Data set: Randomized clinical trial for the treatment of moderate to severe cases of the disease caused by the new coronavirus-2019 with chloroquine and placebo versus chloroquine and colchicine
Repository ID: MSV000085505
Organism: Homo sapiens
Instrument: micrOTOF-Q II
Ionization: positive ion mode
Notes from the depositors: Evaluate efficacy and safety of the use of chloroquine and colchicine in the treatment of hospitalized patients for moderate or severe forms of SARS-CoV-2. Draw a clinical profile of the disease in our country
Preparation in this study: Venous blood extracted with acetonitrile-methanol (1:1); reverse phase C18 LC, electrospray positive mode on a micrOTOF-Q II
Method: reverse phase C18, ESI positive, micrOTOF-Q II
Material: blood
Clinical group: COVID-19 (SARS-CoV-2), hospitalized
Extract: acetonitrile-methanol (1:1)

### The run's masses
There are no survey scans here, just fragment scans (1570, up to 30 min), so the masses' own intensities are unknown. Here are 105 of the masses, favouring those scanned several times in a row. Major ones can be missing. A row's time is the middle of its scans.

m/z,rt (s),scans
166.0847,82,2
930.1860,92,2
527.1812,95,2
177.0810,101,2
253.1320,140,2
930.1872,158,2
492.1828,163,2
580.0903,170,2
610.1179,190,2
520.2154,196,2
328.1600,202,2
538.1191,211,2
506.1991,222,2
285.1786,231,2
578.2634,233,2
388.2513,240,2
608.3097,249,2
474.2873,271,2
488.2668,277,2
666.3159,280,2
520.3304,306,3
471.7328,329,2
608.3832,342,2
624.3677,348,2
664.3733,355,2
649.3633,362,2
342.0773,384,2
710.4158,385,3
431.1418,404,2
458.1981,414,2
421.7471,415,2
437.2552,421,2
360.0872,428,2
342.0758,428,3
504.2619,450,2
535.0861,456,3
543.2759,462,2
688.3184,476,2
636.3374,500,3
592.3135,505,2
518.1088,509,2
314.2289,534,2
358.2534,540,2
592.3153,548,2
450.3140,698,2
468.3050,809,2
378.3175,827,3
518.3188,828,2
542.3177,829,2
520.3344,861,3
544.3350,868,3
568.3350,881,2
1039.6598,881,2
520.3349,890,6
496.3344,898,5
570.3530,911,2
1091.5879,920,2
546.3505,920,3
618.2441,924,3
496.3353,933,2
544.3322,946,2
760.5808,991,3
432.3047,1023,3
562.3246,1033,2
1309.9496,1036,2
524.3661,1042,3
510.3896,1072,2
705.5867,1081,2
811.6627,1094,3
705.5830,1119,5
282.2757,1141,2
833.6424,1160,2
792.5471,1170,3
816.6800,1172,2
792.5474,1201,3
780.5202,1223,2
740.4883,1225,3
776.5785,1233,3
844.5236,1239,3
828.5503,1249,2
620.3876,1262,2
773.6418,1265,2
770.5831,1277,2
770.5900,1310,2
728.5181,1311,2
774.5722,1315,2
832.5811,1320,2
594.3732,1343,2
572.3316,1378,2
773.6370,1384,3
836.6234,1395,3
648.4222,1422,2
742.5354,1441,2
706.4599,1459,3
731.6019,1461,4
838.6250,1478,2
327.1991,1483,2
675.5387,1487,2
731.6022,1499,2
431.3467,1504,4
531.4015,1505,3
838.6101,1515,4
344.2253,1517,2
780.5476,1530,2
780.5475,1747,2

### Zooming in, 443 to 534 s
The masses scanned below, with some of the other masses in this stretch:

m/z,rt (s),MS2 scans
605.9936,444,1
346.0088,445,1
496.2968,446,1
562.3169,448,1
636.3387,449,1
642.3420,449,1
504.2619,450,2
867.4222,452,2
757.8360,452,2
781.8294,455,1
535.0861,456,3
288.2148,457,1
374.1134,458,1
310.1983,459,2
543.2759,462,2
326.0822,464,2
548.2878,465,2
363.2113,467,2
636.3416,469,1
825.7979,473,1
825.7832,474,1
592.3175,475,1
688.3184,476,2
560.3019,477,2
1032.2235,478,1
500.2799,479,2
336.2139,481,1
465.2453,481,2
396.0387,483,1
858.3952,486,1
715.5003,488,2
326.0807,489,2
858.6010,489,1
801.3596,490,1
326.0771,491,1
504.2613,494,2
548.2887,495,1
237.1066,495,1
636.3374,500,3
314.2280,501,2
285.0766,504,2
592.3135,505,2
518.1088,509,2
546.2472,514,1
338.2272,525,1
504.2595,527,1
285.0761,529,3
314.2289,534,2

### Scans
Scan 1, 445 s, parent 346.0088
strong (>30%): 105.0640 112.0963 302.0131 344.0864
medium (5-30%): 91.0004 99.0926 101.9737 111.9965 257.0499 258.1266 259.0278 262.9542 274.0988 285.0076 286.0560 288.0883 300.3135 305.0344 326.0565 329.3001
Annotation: Small ions: 105.0640 C3H9N2O2+, 99.0926 C5H11N2+.

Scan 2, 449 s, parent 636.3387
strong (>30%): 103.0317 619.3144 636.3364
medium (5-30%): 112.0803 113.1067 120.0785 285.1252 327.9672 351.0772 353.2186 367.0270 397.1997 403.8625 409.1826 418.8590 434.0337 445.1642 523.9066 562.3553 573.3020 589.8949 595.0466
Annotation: Precursor loses NH3 to 619.3144. Small ions: 113.1067 C6H13N2+.

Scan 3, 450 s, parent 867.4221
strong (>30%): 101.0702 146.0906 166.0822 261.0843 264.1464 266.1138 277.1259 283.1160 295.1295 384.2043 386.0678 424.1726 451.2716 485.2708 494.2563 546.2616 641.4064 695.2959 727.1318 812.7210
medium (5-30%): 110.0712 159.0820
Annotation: Small ions: 146.0906 C5H12N3O2+, 101.0702 C4H9N2O+.

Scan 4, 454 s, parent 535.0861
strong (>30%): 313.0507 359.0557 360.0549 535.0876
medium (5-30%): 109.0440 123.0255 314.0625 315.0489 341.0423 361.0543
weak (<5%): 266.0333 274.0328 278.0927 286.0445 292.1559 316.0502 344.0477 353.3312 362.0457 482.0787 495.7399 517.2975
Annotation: Ion formula probably C24H21ClFN2O9+. Estimated probability 0.69.
Fragment ions: 109.0440: C7H6F+ | 535.0876: precursor

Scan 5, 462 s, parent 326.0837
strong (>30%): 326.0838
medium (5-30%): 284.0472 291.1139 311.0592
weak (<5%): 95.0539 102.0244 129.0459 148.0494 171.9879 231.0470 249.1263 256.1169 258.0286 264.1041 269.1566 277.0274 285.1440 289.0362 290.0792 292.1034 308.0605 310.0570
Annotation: [M+H]+ of C18H13ClFN3; best candidate, uncertain: Midazolam, Cc1ncc2n1-c1ccc(Cl)cc1C(c1ccccc1F)=NC2.

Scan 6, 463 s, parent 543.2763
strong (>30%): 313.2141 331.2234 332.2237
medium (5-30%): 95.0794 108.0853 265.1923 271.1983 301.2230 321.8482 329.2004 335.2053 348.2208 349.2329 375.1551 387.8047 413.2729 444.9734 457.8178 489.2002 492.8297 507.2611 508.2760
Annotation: Ion formula probably C27H43O11+.

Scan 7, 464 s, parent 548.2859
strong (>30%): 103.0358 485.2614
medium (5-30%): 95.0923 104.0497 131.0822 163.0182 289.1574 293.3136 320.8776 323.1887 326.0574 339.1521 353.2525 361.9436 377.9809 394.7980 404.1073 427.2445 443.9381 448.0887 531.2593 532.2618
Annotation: Precursor loses NH3 to 531.2593. Small ions: 104.0497 C7H6N+.

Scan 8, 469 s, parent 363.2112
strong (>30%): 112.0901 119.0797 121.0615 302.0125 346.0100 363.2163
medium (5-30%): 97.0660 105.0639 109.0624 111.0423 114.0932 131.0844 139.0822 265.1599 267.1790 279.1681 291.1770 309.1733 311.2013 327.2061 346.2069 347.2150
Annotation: Ion formula probably C21H31O5+. A better scan would help confirm this. Some main peaks are unassigned, so the spectrum may be mixed.

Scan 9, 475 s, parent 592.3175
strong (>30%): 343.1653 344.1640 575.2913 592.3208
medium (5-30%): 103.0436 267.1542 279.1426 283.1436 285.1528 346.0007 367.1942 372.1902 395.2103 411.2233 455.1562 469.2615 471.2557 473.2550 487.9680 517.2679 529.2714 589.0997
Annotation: Precursor loses NH3 to 575.2913. Tentative formulas, best first: C30H46N3O9+, score 0.23.

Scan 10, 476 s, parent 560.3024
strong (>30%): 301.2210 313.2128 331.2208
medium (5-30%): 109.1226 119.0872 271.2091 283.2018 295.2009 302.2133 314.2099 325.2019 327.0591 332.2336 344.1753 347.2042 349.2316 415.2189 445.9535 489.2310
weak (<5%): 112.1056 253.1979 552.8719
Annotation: Ion formula probably C27H46NO11+.

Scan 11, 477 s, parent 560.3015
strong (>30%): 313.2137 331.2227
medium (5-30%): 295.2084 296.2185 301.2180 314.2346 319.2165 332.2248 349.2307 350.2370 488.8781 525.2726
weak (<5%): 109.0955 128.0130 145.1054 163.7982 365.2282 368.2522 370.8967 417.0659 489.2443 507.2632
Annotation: Ion formula probably C27H46NO11+. Estimated probability 0.54.
Fragment ions: 295.2084: C14H31O6+ | 296.2185: C17H30NO3+ | 301.2180: C20H29O2+ | 314.2346: C17H32NO4+ | 331.2227: C21H31O3+ | 365.2282: C21H33O5+ | 525.2726: C27H41O10+ (loss of H2O + NH3)

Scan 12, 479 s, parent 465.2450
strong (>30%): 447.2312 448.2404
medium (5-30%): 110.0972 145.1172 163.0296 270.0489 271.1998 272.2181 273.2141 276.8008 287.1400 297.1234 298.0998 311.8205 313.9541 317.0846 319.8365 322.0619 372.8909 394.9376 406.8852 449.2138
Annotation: Tentative formulas, best first: C27H31F2N4O+, score 0.84; C24H34N4NaO4+, score 0.10. If right, neutral C27H30F2N4O, [M+H]+. Under C27H31F2N4O+: peaks explained: 449.2138 C26H27F2N4O+, 447.2312 C27H29F2N4+, 298.0998 C18H14F2NO+, 297.1234 C22H17O+, 287.1400 C21H19O+, 271.1998 C15H25F2N2+, 270.0489 C14H6F2N3O+, 110.0972 C7H12N+.

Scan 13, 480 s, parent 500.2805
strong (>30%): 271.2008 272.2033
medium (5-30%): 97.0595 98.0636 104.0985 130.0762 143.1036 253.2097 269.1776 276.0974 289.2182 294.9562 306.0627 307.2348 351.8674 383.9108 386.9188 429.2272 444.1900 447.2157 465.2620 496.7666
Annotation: Ion formula probably C25H42NO9+. This spectrum alone may not be enough to confirm it. Some main peaks are unassigned, so the spectrum may be mixed.

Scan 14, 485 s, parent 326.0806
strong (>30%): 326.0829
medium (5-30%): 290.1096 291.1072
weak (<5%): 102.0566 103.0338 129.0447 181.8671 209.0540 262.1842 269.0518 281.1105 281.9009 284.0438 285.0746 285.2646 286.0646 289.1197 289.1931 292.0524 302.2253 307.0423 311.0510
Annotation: Ion formula probably C18H14ClFN3+. A better scan would help confirm this.

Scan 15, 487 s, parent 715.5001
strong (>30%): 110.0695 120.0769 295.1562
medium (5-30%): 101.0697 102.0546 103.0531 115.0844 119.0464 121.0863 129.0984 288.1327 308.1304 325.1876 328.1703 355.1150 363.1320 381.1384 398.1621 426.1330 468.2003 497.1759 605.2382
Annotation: Small ions: 102.0546 C4H8NO2+, 101.0697 C4H9N2O+.

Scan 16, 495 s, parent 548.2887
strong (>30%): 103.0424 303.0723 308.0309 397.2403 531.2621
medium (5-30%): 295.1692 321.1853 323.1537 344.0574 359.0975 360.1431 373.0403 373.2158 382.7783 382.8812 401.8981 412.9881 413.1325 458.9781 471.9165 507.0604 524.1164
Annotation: Precursor loses NH3 to 531.2621. Tentative formulas, best first: C35H38N3O3+, score 0.14.

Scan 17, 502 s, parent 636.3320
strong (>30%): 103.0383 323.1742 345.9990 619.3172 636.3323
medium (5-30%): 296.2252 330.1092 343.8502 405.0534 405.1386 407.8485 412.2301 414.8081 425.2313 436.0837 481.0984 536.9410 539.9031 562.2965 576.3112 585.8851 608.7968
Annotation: Precursor loses C2H4O2 to 576.3112. Small ions: 103.0383 C4H7O3+.

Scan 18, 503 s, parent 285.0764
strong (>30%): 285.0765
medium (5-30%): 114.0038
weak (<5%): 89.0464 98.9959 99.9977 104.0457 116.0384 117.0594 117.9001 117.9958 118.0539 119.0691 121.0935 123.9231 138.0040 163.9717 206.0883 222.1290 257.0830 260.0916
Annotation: Precursor loses CO to 257.0830. Small ions: 119.0691 C5H11O3+.

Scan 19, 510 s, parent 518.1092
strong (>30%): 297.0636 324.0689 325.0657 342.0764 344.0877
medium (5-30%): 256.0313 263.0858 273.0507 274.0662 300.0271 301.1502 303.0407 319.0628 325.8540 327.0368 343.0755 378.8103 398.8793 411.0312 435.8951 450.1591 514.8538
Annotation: Precursor loses C6H8O6 to 342.0764. Tentative formulas, best first: C24H24NO10S+, score 0.24.

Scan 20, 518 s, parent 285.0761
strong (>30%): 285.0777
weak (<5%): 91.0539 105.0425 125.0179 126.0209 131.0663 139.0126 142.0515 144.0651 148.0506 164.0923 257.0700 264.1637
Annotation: No annotation.

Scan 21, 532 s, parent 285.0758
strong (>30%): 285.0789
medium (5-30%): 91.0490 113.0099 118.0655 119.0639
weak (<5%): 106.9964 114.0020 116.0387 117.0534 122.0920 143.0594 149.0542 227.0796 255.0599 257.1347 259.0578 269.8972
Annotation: Small ions: 118.0655 C8H8N+, 117.0534 C5H9O3+.

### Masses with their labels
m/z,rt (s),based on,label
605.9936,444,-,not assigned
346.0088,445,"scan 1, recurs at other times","not assigned (perhaps background, or a peak's tail)"
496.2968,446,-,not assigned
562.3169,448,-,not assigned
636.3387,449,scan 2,not assigned
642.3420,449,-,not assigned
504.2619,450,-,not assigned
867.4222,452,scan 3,not assigned
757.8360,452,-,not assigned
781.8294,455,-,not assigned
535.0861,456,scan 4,tentatively C24H21ClFN2O9+
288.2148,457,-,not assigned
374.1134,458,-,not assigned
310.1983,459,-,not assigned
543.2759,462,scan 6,tentatively C27H43O11+
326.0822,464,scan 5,"tentatively Midazolam, C18H13ClFN3 [M+H]+"
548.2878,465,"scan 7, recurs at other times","not assigned (perhaps background, or a peak's tail)"
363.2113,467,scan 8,tentatively C21H31O5+ (the spectrum may be mixed)
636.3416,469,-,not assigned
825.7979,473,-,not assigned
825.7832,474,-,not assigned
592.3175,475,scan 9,not assigned
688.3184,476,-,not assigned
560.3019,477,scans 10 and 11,tentatively C27H46NO11+
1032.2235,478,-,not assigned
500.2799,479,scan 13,tentatively C25H42NO9+ (the spectrum may be mixed)
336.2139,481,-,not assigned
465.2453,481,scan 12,not assigned
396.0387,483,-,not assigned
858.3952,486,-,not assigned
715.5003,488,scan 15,not assigned
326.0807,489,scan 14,tentatively C18H14ClFN3+
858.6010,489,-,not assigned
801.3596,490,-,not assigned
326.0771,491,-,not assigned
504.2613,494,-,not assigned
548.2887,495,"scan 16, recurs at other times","not assigned (perhaps background, or a peak's tail)"
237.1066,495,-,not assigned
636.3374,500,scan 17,not assigned
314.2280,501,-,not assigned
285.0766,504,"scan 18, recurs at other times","not assigned (perhaps background, or a peak's tail)"
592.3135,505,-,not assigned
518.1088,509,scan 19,not assigned
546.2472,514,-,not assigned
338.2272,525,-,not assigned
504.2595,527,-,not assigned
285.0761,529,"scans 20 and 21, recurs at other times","not assigned (perhaps background, or a peak's tail)"
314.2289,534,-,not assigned